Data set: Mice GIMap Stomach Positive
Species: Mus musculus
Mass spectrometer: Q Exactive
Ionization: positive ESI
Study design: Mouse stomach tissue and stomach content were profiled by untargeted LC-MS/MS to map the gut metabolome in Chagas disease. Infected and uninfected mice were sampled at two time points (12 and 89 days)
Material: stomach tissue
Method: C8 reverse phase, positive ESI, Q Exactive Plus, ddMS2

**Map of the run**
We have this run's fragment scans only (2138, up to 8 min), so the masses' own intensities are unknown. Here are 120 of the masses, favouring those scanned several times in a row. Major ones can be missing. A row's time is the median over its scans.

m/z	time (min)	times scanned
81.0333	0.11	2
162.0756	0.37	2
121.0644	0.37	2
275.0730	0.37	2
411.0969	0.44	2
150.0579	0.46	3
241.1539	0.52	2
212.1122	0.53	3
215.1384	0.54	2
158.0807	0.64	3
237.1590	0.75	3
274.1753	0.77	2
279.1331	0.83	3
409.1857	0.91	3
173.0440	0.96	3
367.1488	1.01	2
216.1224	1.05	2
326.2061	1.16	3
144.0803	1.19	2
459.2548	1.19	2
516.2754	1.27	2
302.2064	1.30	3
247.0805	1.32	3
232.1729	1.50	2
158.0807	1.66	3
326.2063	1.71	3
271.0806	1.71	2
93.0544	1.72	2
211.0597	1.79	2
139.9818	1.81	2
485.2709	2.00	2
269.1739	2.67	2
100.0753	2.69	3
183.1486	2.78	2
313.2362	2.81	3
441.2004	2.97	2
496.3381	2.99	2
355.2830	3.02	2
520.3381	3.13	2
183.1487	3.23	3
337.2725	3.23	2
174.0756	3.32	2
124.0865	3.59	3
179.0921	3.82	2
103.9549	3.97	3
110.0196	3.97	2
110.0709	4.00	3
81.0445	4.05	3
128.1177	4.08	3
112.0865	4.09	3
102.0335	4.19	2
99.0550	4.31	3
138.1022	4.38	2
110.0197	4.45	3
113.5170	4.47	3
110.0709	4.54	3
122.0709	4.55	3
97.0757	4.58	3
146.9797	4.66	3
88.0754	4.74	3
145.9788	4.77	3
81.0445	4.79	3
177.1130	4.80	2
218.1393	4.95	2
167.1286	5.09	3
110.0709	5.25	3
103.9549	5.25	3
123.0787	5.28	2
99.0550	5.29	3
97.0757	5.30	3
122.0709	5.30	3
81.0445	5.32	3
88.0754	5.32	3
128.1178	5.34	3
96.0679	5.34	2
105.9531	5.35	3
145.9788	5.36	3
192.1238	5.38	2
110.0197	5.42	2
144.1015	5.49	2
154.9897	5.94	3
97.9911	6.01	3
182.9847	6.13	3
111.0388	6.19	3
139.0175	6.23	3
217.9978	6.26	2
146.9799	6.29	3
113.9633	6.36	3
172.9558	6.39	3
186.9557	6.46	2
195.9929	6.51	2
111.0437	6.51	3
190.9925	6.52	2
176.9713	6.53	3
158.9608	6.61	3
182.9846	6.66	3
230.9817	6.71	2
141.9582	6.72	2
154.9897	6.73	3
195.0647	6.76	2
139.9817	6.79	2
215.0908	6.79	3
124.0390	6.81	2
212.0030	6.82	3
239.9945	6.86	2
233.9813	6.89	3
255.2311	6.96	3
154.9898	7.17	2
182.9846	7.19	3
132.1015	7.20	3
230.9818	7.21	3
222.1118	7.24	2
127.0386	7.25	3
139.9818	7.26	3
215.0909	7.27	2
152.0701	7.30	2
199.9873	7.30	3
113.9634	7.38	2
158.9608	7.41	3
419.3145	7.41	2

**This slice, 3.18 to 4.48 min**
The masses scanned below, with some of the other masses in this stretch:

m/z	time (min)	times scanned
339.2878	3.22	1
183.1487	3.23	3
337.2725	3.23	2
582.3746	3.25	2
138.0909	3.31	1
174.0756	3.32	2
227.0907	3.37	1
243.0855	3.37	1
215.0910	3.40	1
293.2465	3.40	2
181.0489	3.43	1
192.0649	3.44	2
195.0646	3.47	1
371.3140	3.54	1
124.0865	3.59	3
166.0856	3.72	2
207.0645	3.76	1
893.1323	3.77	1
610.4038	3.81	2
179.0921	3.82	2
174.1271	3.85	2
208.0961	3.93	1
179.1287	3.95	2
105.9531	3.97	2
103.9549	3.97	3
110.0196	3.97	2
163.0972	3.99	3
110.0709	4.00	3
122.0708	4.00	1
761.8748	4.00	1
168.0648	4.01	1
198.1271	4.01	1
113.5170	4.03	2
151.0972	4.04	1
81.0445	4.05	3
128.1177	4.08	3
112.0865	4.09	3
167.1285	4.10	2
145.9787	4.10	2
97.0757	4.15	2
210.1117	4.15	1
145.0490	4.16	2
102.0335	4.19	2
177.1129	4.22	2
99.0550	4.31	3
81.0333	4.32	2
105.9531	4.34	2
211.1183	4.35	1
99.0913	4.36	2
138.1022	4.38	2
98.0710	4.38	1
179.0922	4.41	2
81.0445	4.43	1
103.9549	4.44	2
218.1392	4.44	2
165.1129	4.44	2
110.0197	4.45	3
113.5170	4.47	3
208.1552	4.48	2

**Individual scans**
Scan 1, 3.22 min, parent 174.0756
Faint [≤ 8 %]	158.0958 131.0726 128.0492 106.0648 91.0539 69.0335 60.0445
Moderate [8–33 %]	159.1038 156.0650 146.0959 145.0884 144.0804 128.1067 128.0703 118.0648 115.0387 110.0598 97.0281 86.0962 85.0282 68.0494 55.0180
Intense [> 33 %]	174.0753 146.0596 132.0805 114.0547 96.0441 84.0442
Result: The ion is C7H12NO4+.
Assigned peaks:
- 55.0180: C3H3O+
- 60.0445: C2H6NO+
- 68.0494: C4H6N+
- 69.0335: C4H5O+
- 84.0442: C4H6NO+ (C3H6O3 lost)
- 85.0282: C4H5O2+ (C3H7NO2 lost)
- 86.0962: C5H12N+ (C2O4 lost)
- 96.0441: C5H6NO+ (C2H6O3 lost)
- 97.0281: C5H5O2+ (C2H7NO2 lost)
- 110.0598: C6H8NO+ (CH2O2 + H2O lost)
- 114.0547: C5H8NO2+ (C2H4O2 lost)
- 115.0387: C5H7O3+ (C2H5NO lost)
- 128.0703: C6H10NO2+ (CH2O2 lost)
- 156.0650: C7H10NO3+ (H2O lost)
- 174.0753: precursor

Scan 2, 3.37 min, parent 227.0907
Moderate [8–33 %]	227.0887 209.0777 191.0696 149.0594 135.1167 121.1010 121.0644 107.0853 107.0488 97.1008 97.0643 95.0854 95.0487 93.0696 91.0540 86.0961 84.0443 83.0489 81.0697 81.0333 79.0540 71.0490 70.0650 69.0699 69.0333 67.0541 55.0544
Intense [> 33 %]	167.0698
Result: Mass differences fit C2H4O2 to 167.0698. Fragments with one fitting formula: 121.1010 C9H13+, 121.0644 C8H9O+, 107.0853 C8H11+, 107.0488 C7H7O+, 97.1008 C7H13+, 97.0643 C6H9O+, 95.0854 C7H11+, 95.0487 C6H7O+, 93.0696 C7H9+, 91.0540 C7H7+, 84.0443 C4H6NO+, 83.0489 C5H7O+, 81.0697 C6H9+, 81.0333 C5H5O+, 79.0540 C6H7+, 71.0490 C4H7O+, 70.0650 C4H8N+, 69.0699 C5H9+, 69.0333 C4H5O+, 67.0541 C5H7+, 55.0544 C4H7+.

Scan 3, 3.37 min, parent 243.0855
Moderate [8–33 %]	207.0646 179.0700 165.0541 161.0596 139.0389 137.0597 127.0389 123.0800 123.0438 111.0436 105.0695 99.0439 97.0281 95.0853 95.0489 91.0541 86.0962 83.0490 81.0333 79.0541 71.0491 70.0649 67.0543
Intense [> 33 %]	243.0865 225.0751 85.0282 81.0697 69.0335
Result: Mass differences fit H2O to 225.0751, 2 H2O to 207.0646, CH2O2 + H2O to 179.0700, C6H10O5 to 81.0333. Fragments with one fitting formula: 139.0389 C7H7O3+, 137.0597 C8H9O2+, 127.0389 C6H7O3+, 123.0800 C8H11O+, 123.0438 C7H7O2+, 111.0436 C6H7O2+, 105.0695 C8H9+, 99.0439 C5H7O2+, 97.0281 C5H5O2+, 95.0853 C7H11+, 95.0489 C6H7O+, 91.0541 C7H7+, 85.0282 C4H5O2+, 83.0490 C5H7O+, 81.0697 C6H9+, 81.0333 C5H5O+, 79.0541 C6H7+, 71.0491 C4H7O+, 70.0649 C4H8N+, 69.0335 C4H5O+, 67.0543 C5H7+.

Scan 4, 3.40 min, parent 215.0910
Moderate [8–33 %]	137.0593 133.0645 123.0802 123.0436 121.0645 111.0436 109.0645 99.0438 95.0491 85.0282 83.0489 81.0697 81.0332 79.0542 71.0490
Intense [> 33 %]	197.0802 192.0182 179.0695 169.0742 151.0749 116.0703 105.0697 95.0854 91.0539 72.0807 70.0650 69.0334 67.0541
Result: Mass differences fit H2O to 197.0802, 2 H2O to 179.0695, CH2O2 + H2O to 151.0749, C6H10O4 to 69.0334. Fragments with one fitting formula: 151.0749 C9H11O2+, 123.0802 C8H11O+, 123.0436 C7H7O2+, 121.0645 C8H9O+, 111.0436 C6H7O2+, 109.0645 C7H9O+, 105.0697 C8H9+, 99.0438 C5H7O2+, 95.0854 C7H11+, 95.0491 C6H7O+, 91.0539 C7H7+, 85.0282 C4H5O2+, 83.0489 C5H7O+, 81.0697 C6H9+, 81.0332 C5H5O+, 79.0542 C6H7+, 72.0807 C4H10N+, 71.0490 C4H7O+, 70.0650 C4H8N+, 69.0334 C4H5O+, 67.0541 C5H7+.

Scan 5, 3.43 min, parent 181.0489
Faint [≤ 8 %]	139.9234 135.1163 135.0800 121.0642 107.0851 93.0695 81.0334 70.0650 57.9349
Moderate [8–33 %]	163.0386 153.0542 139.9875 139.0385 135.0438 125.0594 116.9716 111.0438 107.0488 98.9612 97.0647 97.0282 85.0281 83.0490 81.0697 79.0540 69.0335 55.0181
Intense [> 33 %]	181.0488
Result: Mass differences fit H2O to 163.0386, CO to 153.0542, CH2O2 to 135.0438, C2H2O3 to 107.0488. Fragments with one fitting formula: 153.0542 C8H9O3+, 139.0385 C7H7O3+, 125.0594 C7H9O2+, 121.0642 C8H9O+, 111.0438 C6H7O2+, 107.0488 C7H7O+, 97.0647 C6H9O+, 97.0282 C5H5O2+, 93.0695 C7H9+, 85.0281 C4H5O2+, 83.0490 C5H7O+, 81.0697 C6H9+, 81.0334 C5H5O+, 79.0540 C6H7+, 69.0335 C4H5O+, 55.0181 C3H3O+.

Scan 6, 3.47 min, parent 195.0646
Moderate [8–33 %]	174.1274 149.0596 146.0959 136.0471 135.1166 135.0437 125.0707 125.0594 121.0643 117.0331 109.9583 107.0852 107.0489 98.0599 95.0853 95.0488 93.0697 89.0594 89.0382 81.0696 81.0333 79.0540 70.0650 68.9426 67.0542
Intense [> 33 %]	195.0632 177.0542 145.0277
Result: Level 4: C10H10O4 | [M+H]+.
Assigned peaks:
- 67.0542: C5H7+
- 79.0540: C6H7+
- 81.0333: C5H5O+
- 81.0696: C6H9+
- 89.0382: C7H5+
- 93.0697: C7H9+
- 95.0488: C6H7O+
- 95.0853: C7H11+ (C3O4 lost)
- 107.0489: C7H7O+ (C3H4O3 lost)
- 107.0852: C8H11+ (C2O4 lost)
- 117.0331: C8H5O+ (C2H6O3 lost)
- 121.0643: C8H9O+ (C2H2O3 lost)
- 125.0594: C7H9O2+ (C3H2O2 lost)
- 135.0437: C8H7O2+ (C2H4O2 lost)
- 145.0277: C9H5O2+
- 149.0596: C9H9O2+ (CH2O2 lost)
- 177.0542: C10H9O3+ (H2O lost)
- 195.0632: precursor

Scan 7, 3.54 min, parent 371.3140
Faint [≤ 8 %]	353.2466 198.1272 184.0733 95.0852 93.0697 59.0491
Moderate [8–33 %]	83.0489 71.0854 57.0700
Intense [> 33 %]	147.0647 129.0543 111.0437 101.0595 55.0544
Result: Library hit: Di(2-ethylhexyl) adipate; C22H42O4; [M+H]+; C(C)C(CCCC)COC(=O)CCCCC(=O)OCC(CC)CCCC. (Fatty Acyls).
Assigned peaks:
- 55.0544: C4H7+
- 57.0700: C4H9+
- 71.0854: C5H11+
- 83.0489: C5H7O+
- 101.0595: C5H9O2+
- 111.0437: C6H7O2+
- 129.0543: C6H9O3+
- 147.0647: C6H11O4+

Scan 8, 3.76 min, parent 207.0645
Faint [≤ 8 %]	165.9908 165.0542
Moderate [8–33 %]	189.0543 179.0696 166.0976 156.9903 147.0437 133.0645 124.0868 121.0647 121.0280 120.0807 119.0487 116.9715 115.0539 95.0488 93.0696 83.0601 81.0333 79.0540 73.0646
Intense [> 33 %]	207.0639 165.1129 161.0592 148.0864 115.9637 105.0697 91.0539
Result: Mass differences fit H2O to 189.0543, CH2O2 to 161.0592, C2H4O2 to 147.0437, C2H2O3 to 133.0645. Fragments with one fitting formula: 124.0868 C6H10N3+, 121.0647 C8H9O+, 115.0539 C9H7+, 105.0697 C8H9+, 95.0488 C6H7O+, 93.0696 C7H9+, 91.0539 C7H7+, 83.0601 C4H7N2+, 81.0333 C5H5O+, 79.0540 C6H7+, 73.0646 C4H9O+.

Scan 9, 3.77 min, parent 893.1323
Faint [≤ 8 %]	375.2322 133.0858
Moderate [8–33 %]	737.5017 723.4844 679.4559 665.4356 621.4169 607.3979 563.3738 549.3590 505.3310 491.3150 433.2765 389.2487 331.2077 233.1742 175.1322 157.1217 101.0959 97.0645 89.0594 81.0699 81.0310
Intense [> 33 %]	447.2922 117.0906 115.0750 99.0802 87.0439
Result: Fragments with one fitting formula: 157.1217 C9H17O2+, 133.0858 C6H13O3+, 117.0906 C6H13O2+, 115.0750 C6H11O2+, 101.0959 C6H13O+, 99.0802 C6H11O+, 97.0645 C6H9O+, 89.0594 C4H9O2+, 87.0439 C4H7O2+, 81.0699 C6H9+.

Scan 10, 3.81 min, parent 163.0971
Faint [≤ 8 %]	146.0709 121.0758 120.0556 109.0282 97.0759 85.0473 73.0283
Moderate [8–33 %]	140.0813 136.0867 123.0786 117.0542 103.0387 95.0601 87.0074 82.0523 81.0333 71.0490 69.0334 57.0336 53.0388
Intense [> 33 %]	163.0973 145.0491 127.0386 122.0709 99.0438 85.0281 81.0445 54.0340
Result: Mass differences fit HCN to 136.0867. Fragments with one fitting formula: 146.0709 C8H8N3+, 136.0867 C7H10N3+, 122.0709 C6H8N3+, 121.0758 C7H9N2+, 120.0556 C6H6N3+, 117.0542 C5H9O3+, 103.0387 C4H7O3+, 95.0601 C5H7N2+, 81.0445 C4H5N2+, 71.0490 C4H7O+, 57.0336 C3H5O+, 54.0340 C3H4N+.

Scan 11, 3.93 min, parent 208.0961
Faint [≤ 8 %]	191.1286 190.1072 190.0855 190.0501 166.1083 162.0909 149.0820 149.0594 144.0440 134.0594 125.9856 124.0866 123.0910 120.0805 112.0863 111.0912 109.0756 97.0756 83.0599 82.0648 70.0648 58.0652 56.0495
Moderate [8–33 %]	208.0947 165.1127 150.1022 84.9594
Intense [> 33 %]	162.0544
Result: Ion C11H14NO3+, likely [M+H]+ of C11H13NO3; structure open.
Assigned peaks:
- 56.0495: C3H6N+
- 58.0652: C3H8N+
- 70.0648: C4H8N+
- 82.0648: C5H8N+
- 120.0805: C8H10N+ (C3H4O3 lost)
- 134.0594: C8H8NO+ (C3H6O2 lost)
- 144.0440: C9H6NO+
- 149.0594: C9H9O2+ (C2H5NO lost)
- 162.0544: C9H8NO2+ (C2H6O lost)
- 162.0909: C10H12NO+ (CH2O2 lost)
- 190.0855: C11H12NO2+ (H2O lost)
- 208.0947: precursor

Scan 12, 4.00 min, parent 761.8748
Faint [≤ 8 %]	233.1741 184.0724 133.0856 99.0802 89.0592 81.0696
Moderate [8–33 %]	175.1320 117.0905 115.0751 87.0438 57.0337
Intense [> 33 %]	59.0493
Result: Fragments with one fitting formula: 117.0905 C6H13O2+, 115.0751 C6H11O2+, 99.0802 C6H11O+, 89.0592 C4H9O2+, 87.0438 C4H7O2+, 59.0493 C3H7O+, 57.0337 C3H5O+.

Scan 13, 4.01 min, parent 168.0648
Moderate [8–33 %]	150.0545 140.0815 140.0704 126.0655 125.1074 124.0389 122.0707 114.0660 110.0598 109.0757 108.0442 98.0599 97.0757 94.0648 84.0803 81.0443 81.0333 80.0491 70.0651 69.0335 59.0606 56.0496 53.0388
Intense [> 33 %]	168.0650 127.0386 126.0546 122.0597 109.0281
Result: The ion is C8H10NO3+.
Assigned peaks:
- 53.0388: C4H5+
- 56.0496: C3H6N+
- 69.0335: C4H5O+ (C4H5NO2 lost)
- 70.0651: C4H8N+ (C4H2O3 lost)
- 80.0491: C5H6N+ (C3H4O3 lost)
- 81.0333: C5H5O+ (C3H5NO2 lost)
- 84.0803: C5H10N+ (C3O3 lost)
- 94.0648: C6H8N+ (C2H2O3 lost)
- 98.0599: C5H8NO+ (C3H2O2 lost)
- 108.0442: C6H6NO+ (C2H4O2 lost)
- 109.0281: C6H5O2+ (C2H5NO lost)
- 110.0598: C6H8NO+ (C2H2O2 lost)
- 122.0597: C7H8NO+ (CH2O2 lost)
- 124.0389: C6H6NO2+ (C2H4O lost)
- 126.0546: C6H8NO2+ (C2H2O lost)
- 127.0386: C6H7O3+ (C2H3N lost)
- 140.0704: C7H10NO2+ (CO lost)
- 150.0545: C8H8NO2+ (H2O lost)
- 168.0650: precursor

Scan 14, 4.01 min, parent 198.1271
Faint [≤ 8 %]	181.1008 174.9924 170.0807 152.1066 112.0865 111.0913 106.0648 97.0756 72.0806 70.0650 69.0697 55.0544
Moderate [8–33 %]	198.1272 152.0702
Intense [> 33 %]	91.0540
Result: The ion is C14H16N+. This scan alone may not settle the call.
Assigned peaks:
- 70.0650: C4H8N+
- 72.0806: C4H10N+
- 91.0540: C7H7+
- 181.1008: C14H13+ (NH3 lost)
- 198.1272: precursor

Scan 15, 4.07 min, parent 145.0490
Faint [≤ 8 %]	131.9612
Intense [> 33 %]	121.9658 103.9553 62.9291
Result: Best ion formula, uncertain: C6H9O4+. Some main peaks are unassigned, so the spectrum may be mixed.

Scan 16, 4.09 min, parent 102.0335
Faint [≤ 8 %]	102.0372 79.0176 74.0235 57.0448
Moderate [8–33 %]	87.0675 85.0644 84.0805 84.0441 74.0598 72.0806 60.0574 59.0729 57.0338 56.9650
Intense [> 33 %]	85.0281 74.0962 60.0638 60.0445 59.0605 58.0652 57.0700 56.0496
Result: Not annotated.

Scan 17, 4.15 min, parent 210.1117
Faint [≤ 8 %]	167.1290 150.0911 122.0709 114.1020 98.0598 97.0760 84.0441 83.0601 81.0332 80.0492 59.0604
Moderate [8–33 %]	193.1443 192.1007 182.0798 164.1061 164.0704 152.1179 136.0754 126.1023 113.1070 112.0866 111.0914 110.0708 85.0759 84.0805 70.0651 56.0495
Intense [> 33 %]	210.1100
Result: Mass differences fit H2O to 192.1007, C2H4 to 182.0798, CH2O2 to 164.1061, C2H6O to 164.0704. Fragments with one fitting formula: 164.1061 C10H14NO+, 152.1179 C8H14N3+, 150.0911 C9H12NO+, 136.0754 C8H10NO+, 114.1020 C5H12N3+, 98.0598 C5H8NO+, 85.0759 C4H9N2+, 84.0805 C5H10N+, 84.0441 C4H6NO+, 81.0332 C5H5O+, 80.0492 C5H6N+, 70.0651 C4H8N+, 59.0604 C2H7N2+, 56.0495 C3H6N+.

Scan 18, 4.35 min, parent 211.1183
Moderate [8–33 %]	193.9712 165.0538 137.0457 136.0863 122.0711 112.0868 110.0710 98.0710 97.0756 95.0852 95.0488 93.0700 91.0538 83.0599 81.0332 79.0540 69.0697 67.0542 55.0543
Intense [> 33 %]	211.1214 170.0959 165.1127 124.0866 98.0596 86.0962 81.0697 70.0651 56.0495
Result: Best ion formula, uncertain: C9H15N4O2+.
Assigned peaks:
- 55.0543: C4H7+
- 56.0495: C3H6N+
- 67.0542: C5H7+
- 69.0697: C5H9+
- 70.0651: C4H8N+
- 79.0540: C6H7+
- 81.0332: C5H5O+
- 81.0697: C6H9+
- 83.0599: C4H7N2+
- 86.0962: C5H12N+
- 91.0538: C7H7+
- 93.0700: C7H9+
- 95.0488: C6H7O+
- 95.0852: C7H11+
- 97.0756: C5H9N2+
- 98.0596: C5H8NO+
- 98.0710: C4H8N3+
- 110.0710: C5H8N3+
- 112.0868: C5H10N3+ (C4H5NO2 lost)
- 122.0711: C6H8N3+ (C3H7NO2 lost)
- 124.0866: C6H10N3+ (C3H5NO2 lost)
- 136.0863: C7H10N3+ (C2H5NO2 lost)
- 137.0457: C5H5N4O+ (C4H10O lost)
- 165.1127: C8H13N4+ (CH2O2 lost)

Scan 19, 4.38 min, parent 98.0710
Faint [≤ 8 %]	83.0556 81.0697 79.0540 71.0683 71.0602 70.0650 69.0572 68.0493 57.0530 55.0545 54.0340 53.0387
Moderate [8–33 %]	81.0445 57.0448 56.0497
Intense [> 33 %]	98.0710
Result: The ion is C4H8N3+.
Assigned peaks:
- 54.0340: C3H4N+ (CH4N2 lost)
- 56.0497: C3H6N+ (CH2N2 lost)
- 57.0448: C2H5N2+ (C2H3N lost)
- 71.0602: C3H7N2+ (HCN lost)
- 81.0445: C4H5N2+ (NH3 lost)
- 98.0710: precursor

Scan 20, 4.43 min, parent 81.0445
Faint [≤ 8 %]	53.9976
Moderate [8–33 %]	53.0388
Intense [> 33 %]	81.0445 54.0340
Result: Ion C4H5N2+, likely [M+H]+ of C4H4N2; structure open.
Assigned peaks:
- 54.0340: C3H4N+ (HCN lost)
- 81.0445: precursor
Structure candidates, most likely first:
- Pyrimidine, c1cncnc1 as [M+H]+: 18%
- 1H-imidazol-5-ylmethanol, OCc1cnc[nH]1 as [M+H-H2O]+: 7%
- Pyrazine, c1cnccn1 as [M+H]+: 3%
- other: 72%

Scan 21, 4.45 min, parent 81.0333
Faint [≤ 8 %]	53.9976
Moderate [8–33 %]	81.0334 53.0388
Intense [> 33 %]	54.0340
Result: The ion is C5H5O+. This scan alone may not settle the call. Some main peaks are unassigned, so the spectrum may be mixed.

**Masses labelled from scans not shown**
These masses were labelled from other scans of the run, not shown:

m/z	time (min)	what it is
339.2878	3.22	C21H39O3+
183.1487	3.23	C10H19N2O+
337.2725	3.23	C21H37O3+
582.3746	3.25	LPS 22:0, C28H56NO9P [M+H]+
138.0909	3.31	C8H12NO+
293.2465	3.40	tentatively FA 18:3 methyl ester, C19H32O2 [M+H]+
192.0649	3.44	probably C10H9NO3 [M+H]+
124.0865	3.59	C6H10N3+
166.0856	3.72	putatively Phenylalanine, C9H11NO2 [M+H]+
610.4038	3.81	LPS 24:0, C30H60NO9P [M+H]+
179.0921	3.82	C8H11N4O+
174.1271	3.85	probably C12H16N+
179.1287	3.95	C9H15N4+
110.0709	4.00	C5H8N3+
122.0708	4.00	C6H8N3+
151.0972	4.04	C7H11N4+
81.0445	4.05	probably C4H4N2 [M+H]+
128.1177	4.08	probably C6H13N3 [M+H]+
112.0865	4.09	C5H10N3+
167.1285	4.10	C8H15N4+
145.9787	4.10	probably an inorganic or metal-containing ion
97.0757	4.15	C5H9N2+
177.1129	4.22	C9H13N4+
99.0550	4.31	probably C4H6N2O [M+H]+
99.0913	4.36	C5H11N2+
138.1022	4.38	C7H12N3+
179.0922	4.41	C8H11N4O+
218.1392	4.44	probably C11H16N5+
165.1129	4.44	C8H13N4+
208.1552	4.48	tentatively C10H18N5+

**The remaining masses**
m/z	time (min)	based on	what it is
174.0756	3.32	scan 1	C7H12NO4+
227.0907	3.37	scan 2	no label
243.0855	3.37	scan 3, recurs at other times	no label (perhaps background, or a peak's tail)
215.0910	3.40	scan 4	no label
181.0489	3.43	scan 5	no label
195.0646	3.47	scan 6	probably C10H10O4 [M+H]+
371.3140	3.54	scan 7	putatively Di(2-ethylhexyl) adipate, C22H42O4 [M+H]+, usually a lab contaminant
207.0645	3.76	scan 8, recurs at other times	no label (perhaps background, or a peak's tail)
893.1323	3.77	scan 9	no label
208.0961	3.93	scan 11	probably C11H13NO3 [M+H]+
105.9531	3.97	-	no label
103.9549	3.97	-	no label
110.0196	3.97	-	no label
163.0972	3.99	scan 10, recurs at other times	no label (perhaps background, or a peak's tail)
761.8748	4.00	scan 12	no label
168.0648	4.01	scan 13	C8H10NO3+
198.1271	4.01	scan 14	probably C14H16N+
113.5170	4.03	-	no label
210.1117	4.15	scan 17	no label
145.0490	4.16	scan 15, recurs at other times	tentatively C6H9O4+ (the spectrum may be mixed) (perhaps background, or a peak's tail)
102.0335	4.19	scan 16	no label
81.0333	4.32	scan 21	probably C5H5O+ (the spectrum may be mixed)
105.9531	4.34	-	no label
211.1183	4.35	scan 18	tentatively C9H15N4O2+
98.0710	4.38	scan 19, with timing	probably [M+NH4]+ of the molecule that gives 81.0445 (C4H4N2)
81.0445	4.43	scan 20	probably C4H4N2 [M+H]+
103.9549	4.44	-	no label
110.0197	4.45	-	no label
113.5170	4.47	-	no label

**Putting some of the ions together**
- At 4.43 min, 2 masses probably come from one molecule, C4H4N2: 81.0445 [M+H]+ and 98.0710 [M+NH4]+.